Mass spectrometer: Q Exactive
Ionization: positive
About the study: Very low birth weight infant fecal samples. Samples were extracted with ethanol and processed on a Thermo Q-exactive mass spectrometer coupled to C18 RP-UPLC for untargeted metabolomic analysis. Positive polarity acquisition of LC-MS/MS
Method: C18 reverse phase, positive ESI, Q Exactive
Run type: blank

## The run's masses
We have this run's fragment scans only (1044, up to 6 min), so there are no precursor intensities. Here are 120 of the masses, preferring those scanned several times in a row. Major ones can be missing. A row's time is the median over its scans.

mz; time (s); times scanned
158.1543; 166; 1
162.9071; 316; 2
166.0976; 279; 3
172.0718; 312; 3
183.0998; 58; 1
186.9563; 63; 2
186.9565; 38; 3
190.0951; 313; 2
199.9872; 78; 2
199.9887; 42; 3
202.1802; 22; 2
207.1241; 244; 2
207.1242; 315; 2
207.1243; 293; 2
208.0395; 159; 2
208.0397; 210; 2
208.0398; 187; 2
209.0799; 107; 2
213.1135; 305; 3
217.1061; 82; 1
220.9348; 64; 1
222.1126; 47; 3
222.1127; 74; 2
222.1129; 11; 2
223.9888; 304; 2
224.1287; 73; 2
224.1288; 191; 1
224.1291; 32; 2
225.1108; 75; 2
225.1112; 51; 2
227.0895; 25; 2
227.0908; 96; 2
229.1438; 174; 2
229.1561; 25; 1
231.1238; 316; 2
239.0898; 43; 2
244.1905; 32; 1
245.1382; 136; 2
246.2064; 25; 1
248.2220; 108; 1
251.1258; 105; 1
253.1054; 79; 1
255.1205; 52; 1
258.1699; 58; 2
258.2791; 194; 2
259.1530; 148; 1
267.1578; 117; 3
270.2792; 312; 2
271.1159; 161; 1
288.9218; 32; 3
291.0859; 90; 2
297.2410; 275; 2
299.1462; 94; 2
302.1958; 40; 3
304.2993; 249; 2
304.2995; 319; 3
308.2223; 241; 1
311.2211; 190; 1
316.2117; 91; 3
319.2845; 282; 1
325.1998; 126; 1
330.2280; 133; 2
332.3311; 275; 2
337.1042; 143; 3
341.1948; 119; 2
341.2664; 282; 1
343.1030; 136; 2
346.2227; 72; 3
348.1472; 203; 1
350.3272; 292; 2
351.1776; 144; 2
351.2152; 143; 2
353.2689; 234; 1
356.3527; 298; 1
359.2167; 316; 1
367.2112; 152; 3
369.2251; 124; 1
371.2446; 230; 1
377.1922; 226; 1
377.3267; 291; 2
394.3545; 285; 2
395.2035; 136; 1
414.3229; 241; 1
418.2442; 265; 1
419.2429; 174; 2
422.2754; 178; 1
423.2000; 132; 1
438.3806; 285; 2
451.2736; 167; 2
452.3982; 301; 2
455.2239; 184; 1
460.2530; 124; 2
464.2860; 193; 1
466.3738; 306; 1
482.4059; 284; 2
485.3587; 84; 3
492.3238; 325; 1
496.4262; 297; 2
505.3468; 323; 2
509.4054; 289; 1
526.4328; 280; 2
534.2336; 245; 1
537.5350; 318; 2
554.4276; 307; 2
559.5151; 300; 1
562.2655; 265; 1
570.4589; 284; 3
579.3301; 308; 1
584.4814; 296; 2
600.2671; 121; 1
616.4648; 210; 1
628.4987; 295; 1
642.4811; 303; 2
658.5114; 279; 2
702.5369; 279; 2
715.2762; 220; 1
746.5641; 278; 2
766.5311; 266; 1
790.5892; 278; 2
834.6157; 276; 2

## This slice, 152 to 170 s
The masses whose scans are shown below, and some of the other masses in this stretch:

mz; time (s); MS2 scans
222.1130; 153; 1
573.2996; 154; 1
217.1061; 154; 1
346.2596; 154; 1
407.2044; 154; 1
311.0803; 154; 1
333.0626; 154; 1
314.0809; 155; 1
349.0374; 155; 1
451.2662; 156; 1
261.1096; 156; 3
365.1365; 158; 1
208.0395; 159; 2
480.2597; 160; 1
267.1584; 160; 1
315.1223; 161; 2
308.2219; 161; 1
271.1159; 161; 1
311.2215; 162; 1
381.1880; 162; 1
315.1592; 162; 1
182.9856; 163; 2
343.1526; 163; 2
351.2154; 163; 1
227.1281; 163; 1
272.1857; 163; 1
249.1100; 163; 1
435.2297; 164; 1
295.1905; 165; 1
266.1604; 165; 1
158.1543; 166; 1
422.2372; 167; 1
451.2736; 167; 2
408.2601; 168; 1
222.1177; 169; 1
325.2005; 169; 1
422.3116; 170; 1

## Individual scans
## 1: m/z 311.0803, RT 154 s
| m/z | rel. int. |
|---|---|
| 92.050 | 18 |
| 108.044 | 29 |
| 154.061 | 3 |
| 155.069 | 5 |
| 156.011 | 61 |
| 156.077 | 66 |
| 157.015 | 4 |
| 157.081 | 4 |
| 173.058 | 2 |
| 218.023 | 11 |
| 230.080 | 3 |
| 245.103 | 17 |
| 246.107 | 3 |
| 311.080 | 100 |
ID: C12H14N4O4S, seen as [M+H]+. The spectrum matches Sulfadimethoxine, c1cc(S(=O)(=O)Nc2cc(OC)nc(OC)n2)ccc1N (MSI level 2). The spectrum does not separate it from Sulfadoxine (COc1ncnc(NS(=O)(=O)c2ccc(N)cc2)c1OC). Belongs to Benzenoids / Benzene and substituted derivatives.
Fragment ions:
  311.080 precursor
  245.103 C12H13N4O2+ (H2O2S lost)
  218.023 C6H8N3O4S+ (C6H7N lost)
  156.077 C6H10N3O2+
  156.011 C6H6NO2S+
  154.061 C6H8N3O2+
  108.044 C6H6NO+
  92.050 C6H6N+

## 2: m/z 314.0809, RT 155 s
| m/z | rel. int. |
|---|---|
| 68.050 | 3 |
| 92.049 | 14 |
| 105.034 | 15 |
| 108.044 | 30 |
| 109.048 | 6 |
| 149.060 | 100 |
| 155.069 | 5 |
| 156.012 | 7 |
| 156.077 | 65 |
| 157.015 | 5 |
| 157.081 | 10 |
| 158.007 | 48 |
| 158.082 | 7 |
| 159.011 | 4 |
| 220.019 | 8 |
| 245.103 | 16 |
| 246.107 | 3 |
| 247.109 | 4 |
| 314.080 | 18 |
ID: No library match. Tentative formulas, best first: C12H16N3O5S+, score 0.47. By mass alone: 158.082 C7H12NO3+, 92.049 C6H6N+.

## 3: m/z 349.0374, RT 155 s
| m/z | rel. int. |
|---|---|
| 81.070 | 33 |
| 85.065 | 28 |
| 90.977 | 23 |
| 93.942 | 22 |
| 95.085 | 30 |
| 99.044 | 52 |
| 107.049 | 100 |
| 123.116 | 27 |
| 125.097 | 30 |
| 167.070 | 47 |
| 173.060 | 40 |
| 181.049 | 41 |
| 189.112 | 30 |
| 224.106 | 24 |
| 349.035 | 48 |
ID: Elutes with scan 1, and together they fit one molecule, C12H14N4O4S, as [M+H]+ there and [M+K]+ here. [M+K]+ of C12H14N4O4S, probably Sulfadimethoxine, COc1cc(NS(=O)(=O)c2ccc(N)cc2)nc(OC)n1. A better scan would help confirm this. (p = 0.77).
Fragment ions:
  349.035 precursor
  189.112 C10H13N4+
  125.097 C8H13O+
  107.049 C7H7O+
  99.044 C5H7O2+
  95.085 C7H11+
  85.065 C5H9O+
  81.070 C6H9+
Chance of each structure for C12H14N4O4S [M+K]+:
  0.77 Sulfadimethoxine, COc1cc(NS(=O)(=O)c2ccc(N)cc2)nc(OC)n1
  0.23 something else

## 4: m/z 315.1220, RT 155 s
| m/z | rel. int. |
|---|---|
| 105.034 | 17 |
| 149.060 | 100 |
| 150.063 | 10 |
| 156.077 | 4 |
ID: Likely formula C18H18O5 ([M+H]+, ion C18H19O5+). This ion alone may not settle the call. (p = 0.85).
Fragment ions:
  149.060 C9H9O2+
  105.034 C7H5O+

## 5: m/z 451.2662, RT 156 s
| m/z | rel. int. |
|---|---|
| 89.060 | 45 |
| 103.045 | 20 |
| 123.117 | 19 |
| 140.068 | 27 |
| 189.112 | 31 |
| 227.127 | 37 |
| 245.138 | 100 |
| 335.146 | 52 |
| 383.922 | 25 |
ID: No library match. No confident formula. By mass alone: 123.117 C9H15+, 89.060 C4H9O2+.

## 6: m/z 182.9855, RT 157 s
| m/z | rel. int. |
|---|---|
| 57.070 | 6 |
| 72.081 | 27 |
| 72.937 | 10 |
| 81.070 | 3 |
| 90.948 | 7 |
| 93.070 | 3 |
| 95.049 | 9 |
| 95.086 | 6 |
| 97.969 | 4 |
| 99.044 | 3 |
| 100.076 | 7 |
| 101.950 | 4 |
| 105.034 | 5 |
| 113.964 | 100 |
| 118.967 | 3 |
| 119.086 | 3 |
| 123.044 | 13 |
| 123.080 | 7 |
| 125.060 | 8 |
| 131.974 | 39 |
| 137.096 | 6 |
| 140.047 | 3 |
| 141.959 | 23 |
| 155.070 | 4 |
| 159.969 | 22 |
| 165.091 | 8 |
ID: Probably not a sample metabolite as such: iron adduct ion, FeC5H7N2O2+. (p = 0.93)

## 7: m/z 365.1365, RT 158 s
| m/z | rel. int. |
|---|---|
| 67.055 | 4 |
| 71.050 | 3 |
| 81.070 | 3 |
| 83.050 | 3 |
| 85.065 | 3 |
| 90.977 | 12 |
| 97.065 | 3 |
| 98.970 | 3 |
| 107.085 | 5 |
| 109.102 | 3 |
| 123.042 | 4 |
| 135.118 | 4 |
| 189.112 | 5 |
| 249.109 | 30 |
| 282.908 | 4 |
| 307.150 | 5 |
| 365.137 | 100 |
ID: Best ion formula, uncertain: C20H22NaO5+. (p = 0.51).
Fragment ions:
  365.137 precursor
  249.109 C12H18NaO4+
  189.112 C9H17O4+
  123.042 C5H8NaO2+
  109.102 C8H13+
  107.085 C8H11+
  97.065 C6H9O+
  85.065 C5H9O+
  83.050 C5H7O+
  81.070 C6H9+
  71.050 C4H7O+
  67.055 C5H7+

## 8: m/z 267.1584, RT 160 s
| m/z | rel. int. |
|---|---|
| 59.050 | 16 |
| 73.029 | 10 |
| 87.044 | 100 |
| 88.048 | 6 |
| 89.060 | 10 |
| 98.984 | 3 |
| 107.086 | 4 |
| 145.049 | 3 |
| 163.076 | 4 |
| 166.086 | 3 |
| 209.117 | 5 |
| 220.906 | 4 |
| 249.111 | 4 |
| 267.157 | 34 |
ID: Best ion formula, uncertain: C15H23O4+. The call may need more than this one scan. (p = 0.54).
Fragment ions:
  267.157 precursor
  209.117 C12H17O3+ (C3H6O lost)
  107.086 C8H11+
  87.044 C4H7O2+
  73.029 C3H5O2+
  59.050 C3H7O+

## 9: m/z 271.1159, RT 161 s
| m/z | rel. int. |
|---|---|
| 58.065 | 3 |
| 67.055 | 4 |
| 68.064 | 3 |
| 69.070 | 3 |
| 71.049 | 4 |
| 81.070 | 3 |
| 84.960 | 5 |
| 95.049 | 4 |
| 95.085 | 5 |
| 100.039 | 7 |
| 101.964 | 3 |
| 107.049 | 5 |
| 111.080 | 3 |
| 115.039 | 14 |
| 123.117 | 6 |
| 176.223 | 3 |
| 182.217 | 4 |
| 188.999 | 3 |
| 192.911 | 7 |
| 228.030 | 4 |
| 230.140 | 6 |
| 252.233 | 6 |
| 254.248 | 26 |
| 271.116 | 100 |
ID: Best ion formula, uncertain: C11H20NaO6+. This ion alone may not settle the call.

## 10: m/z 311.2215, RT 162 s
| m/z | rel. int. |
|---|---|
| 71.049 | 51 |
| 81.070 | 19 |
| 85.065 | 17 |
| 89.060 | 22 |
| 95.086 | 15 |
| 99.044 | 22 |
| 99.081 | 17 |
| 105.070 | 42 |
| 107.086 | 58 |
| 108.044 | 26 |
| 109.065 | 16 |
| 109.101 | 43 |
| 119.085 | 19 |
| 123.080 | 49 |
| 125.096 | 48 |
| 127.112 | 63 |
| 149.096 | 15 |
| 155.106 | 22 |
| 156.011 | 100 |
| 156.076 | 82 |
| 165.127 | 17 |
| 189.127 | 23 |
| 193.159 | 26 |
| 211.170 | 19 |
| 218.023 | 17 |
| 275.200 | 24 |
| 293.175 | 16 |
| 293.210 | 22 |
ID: Best ion formula, uncertain: C18H31O4+. (p = 0.81).
Fragment ions:
  293.210 C18H29O3+ (H2O lost)
  275.200 C18H27O2+ (2 H2O lost)
  211.170 C13H23O2+
  193.159 C13H21O+
  165.127 C11H17O+
  155.106 C9H15O2+
  149.096 C10H13O+
  127.112 C8H15O+
  125.096 C8H13O+
  123.080 C8H11O+
  119.085 C9H11+
  109.101 C8H13+
  109.065 C7H9O+
  107.086 C8H11+
  105.070 C8H9+
  99.081 C6H11O+
  99.044 C5H7O2+
  95.086 C7H11+
  85.065 C5H9O+
  81.070 C6H9+
  71.049 C4H7O+

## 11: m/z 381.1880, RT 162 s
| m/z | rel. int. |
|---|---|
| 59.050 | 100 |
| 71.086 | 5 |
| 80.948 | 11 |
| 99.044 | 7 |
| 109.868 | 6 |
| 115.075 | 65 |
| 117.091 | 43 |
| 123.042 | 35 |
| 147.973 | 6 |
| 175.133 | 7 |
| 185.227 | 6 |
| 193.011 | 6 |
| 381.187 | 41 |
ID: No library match. Tentative formulas, best first: C18H30NaO7+, score 0.35. By mass alone: 71.086 C5H11+, 59.050 C3H7O+.

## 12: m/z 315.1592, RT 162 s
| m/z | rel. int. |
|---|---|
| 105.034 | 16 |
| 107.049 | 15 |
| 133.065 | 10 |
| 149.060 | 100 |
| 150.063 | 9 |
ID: Best ion formula, uncertain: C19H23O4+. (p = 0.58).
Fragment ions:
  149.060 C9H9O2+
  133.065 C9H9O+
  107.049 C7H7O+
  105.034 C7H5O+

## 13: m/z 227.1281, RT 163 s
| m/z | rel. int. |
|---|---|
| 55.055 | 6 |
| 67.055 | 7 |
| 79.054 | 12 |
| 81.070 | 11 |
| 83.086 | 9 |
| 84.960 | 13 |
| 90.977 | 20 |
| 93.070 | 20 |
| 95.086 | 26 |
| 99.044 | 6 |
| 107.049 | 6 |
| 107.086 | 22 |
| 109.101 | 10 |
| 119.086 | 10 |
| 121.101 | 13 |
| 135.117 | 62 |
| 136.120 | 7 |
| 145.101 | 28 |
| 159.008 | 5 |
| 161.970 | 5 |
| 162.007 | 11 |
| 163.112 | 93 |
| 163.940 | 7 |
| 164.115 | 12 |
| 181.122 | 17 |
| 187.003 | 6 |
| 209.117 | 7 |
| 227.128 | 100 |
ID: Likely formula C12H18O4 ([M+H]+, ion C12H19O4+). (p = 0.89).
Fragment ions:
  227.128 precursor
  209.117 C12H17O3+ (H2O lost)
  181.122 C11H17O2+ (CH2O2 lost)
  163.112 C11H15O+ (CH2O2 + H2O lost)
  145.101 C11H13+
  135.117 C10H15+ (C2H4O4 lost)
  121.101 C9H13+
  119.086 C9H11+
  109.101 C8H13+
  107.086 C8H11+
  107.049 C7H7O+
  99.044 C5H7O2+
  95.086 C7H11+
  93.070 C7H9+
  83.086 C6H11+
  81.070 C6H9+
  79.054 C6H7+
  67.055 C5H7+
  55.055 C4H7+

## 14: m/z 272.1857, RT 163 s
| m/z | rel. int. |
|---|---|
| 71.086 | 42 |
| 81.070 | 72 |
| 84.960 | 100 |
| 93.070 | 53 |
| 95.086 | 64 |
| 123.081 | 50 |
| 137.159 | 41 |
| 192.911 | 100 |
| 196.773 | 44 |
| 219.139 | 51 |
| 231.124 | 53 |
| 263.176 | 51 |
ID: Likely formula C14H22O4 ([M+NH4]+, ion C14H26NO4+).

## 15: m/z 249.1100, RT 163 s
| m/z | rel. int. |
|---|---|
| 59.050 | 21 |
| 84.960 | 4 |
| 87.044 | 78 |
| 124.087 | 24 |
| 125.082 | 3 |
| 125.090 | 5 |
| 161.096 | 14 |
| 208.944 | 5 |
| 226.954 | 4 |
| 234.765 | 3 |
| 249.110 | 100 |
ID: Appears at about the same time as scan 13, and together they fit one molecule, C12H18O4, as [M+H]+ there and [M+Na]+ here. So this ion is probably C12H18NaO4+.
Fragment ions:
  249.110 precursor
  161.096 C11H13O+
  87.044 C4H7O2+
  59.050 C3H7O+

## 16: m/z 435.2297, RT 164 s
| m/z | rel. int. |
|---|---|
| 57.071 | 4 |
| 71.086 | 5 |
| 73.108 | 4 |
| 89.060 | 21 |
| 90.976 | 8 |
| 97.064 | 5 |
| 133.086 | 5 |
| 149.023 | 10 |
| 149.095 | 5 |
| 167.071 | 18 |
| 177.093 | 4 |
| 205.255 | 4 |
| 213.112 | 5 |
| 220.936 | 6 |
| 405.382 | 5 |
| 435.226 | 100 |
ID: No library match. No confident formula. By mass alone: 89.060 C4H9O2+, 71.086 C5H11+, 57.071 C4H9+.

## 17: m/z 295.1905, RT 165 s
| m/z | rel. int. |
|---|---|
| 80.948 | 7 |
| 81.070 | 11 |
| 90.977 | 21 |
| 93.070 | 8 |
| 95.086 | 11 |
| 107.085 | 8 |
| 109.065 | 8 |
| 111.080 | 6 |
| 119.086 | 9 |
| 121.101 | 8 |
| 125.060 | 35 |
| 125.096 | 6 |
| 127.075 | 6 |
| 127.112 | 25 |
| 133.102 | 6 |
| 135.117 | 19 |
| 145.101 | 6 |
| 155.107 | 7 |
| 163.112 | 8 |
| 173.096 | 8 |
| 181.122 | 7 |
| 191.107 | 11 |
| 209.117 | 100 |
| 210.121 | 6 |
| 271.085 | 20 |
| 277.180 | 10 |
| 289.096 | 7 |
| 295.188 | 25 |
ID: Likely formula C17H26O4 ([M+H]+, ion C17H27O4+). (p = 0.85).
Fragment ions:
  295.188 precursor
  277.180 C17H25O3+ (H2O lost)
  209.117 C12H17O3+ (C5H10O lost)
  191.107 C12H15O2+
  181.122 C11H17O2+
  163.112 C11H15O+
  155.107 C9H15O2+
  145.101 C11H13+
  135.117 C10H15+
  133.102 C10H13+
  127.112 C8H15O+
  127.075 C7H11O2+
  125.096 C8H13O+
  125.060 C7H9O2+
  121.101 C9H13+
  119.086 C9H11+
  111.080 C7H11O+
  109.065 C7H9O+
  107.085 C8H11+
  95.086 C7H11+
  93.070 C7H9+
  81.070 C6H9+

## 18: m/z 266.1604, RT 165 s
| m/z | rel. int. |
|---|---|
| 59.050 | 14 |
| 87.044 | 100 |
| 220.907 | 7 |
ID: Likely formula C11H20O6 ([M+NH4]+, ion C11H24NO6+). (p = 0.91).
Fragment ions:
  87.044 C4H7O2+
  59.050 C3H7O+

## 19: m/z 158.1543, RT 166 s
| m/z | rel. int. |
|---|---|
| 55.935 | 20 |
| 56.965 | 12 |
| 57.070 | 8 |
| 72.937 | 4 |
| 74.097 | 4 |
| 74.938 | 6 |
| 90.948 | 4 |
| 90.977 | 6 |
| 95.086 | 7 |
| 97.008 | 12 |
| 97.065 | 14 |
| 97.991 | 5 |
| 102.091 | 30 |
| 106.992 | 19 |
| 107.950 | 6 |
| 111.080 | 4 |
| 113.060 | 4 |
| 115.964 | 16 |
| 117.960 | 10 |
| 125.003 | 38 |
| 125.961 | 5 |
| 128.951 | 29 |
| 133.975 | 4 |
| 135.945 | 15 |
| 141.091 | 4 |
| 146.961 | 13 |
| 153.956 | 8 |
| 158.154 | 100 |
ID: Likely formula C9H19NO ([M+H]+, ion C9H20NO+). Much of the strong signal is not assigned to this ion.

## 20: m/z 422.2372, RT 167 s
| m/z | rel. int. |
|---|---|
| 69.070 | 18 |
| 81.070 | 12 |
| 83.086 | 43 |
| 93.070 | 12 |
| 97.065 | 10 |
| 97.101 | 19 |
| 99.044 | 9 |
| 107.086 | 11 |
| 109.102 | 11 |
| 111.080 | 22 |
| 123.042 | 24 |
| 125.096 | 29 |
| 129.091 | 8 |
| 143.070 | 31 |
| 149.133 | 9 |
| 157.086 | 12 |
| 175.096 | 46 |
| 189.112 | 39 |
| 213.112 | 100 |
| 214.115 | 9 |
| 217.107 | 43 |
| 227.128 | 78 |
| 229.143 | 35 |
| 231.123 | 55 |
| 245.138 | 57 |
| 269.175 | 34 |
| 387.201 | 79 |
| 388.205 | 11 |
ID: Best ion formula, uncertain: C19H36NO9+.
Fragment ions:
  387.201 C19H31O8+ (H2O + NH3 lost)
  269.175 C15H25O4+
  245.138 C12H21O5+
  231.123 C11H19O5+
  229.143 C12H21O4+
  227.128 C12H19O4+
  217.107 C10H17O5+
  213.112 C11H17O4+
  189.112 C9H17O4+
  175.096 C8H15O4+
  157.086 C8H13O3+
  149.133 C11H17+
  143.070 C7H11O3+
  129.091 C7H13O2+
  125.096 C8H13O+
  111.080 C7H11O+
  109.102 C8H13+
  107.086 C8H11+
  99.044 C5H7O2+
  97.101 C7H13+
  97.065 C6H9O+
  93.070 C7H9+
  83.086 C6H11+
  81.070 C6H9+
  69.070 C5H9+

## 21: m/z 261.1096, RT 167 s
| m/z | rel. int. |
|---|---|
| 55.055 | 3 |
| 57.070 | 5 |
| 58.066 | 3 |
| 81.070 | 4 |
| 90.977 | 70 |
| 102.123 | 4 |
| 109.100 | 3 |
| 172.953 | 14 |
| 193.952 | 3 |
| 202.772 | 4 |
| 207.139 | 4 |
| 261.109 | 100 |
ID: Likely inorganic or metal-containing ion. (p = 0.80)

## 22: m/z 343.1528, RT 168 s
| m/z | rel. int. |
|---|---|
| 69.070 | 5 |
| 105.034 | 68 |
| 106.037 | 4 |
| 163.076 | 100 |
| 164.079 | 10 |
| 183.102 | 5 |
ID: Tentatively Di(propylene glycol) dibenzoate, CC(COCC(C)OC(=O)c1ccccc1)OC(=O)c1ccccc1 (C20H22O5, [M+H]+). (p = 0.60).
Fragment ions:
  183.102 C10H15O3+
  163.076 C10H11O2+
  105.034 C7H5O+
  69.070 C5H9+
Chance of each structure for C20H22O5 [M+H]+:
  0.60 Di(propylene glycol) dibenzoate, CC(COCC(C)OC(=O)c1ccccc1)OC(=O)c1ccccc1
  0.11 2-(2-benzoyloxypropoxy)propyl benzoate, CC(COC(=O)c1ccccc1)OCC(C)OC(=O)c1ccccc1
  0.10 3-(3-benzoyloxypropoxy)propyl benzoate, O=C(OCCCOCCCOC(=O)c1ccccc1)c1ccccc1
  0.09 2-(1-benzoyloxypropan-2-yloxy)propyl benzoate, CC(COC(=O)c1ccccc1)OC(C)COC(=O)c1ccccc1
  0.10 something else

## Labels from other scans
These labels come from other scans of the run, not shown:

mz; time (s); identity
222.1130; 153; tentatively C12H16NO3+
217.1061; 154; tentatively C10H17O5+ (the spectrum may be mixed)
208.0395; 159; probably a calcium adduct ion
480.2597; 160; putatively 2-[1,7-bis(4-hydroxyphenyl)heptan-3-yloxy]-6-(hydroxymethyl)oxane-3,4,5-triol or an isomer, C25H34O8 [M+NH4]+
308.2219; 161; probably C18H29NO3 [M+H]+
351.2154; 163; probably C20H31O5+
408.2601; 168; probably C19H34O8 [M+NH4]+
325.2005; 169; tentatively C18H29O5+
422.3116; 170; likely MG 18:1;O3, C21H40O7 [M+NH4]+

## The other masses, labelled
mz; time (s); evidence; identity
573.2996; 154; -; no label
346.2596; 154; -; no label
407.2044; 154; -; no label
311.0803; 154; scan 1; putatively Sulfadimethoxine or an isomer, C12H14N4O4S [M+H]+, often an added standard
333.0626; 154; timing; probably [M+Na]+ of the molecule that gives 311.0803 (putatively Sulfadimethoxine or an isomer), often an added standard
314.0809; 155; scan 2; no label
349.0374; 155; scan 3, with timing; probably [M+K]+ of the molecule that gives 311.0803 (putatively Sulfadimethoxine or an isomer), often an added standard
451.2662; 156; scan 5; no label
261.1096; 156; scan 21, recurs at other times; probably an inorganic or metal-containing ion (perhaps background, or a peak's tail)
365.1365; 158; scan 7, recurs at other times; tentatively C20H22NaO5+ (perhaps background, or a peak's tail)
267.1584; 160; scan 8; tentatively C15H23O4+
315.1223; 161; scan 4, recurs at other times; probably C18H18O5 [M+H]+ (perhaps background, or a peak's tail)
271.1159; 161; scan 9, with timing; probably [M+Na]+ of the molecule that gives 266.1604 (C11H20O6)
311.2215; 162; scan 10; tentatively C18H31O4+
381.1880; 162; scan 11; no label
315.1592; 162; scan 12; tentatively C19H23O4+
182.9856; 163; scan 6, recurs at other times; probably an iron adduct ion (perhaps background, or a peak's tail)
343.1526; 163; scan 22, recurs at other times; tentatively Di(propylene glycol) dibenzoate, C20H22O5 [M+H]+, usually a lab contaminant (perhaps background, or a peak's tail)
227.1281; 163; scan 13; probably C12H18O4 [M+H]+
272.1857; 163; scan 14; probably C14H22O4 [M+NH4]+
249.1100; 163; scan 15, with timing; probably [M+Na]+ of the molecule that gives 227.1281 (C12H18O4)
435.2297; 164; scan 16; no label
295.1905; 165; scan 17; probably C17H26O4 [M+H]+
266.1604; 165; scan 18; probably C11H20O6 [M+NH4]+
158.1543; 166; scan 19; probably C9H19NO [M+H]+ (the spectrum may be mixed)
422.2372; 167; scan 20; tentatively C19H36NO9+
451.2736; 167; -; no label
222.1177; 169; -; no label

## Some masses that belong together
- At 154 s, 3 masses probably come from one molecule, putatively Sulfadimethoxine or an isomer (C12H14N4O4S), often an added standard: 311.0803 [M+H]+, 333.0626 [M+Na]+ and 349.0374 [M+K]+.
- At 163 s, 2 masses probably come from one molecule, C12H18O4: 227.1281 [M+H]+ and 249.1100 [M+Na]+.
- At 165 s, 2 masses probably come from one molecule, C11H20O6: 266.1604 [M+NH4]+ and 271.1159 [M+Na]+.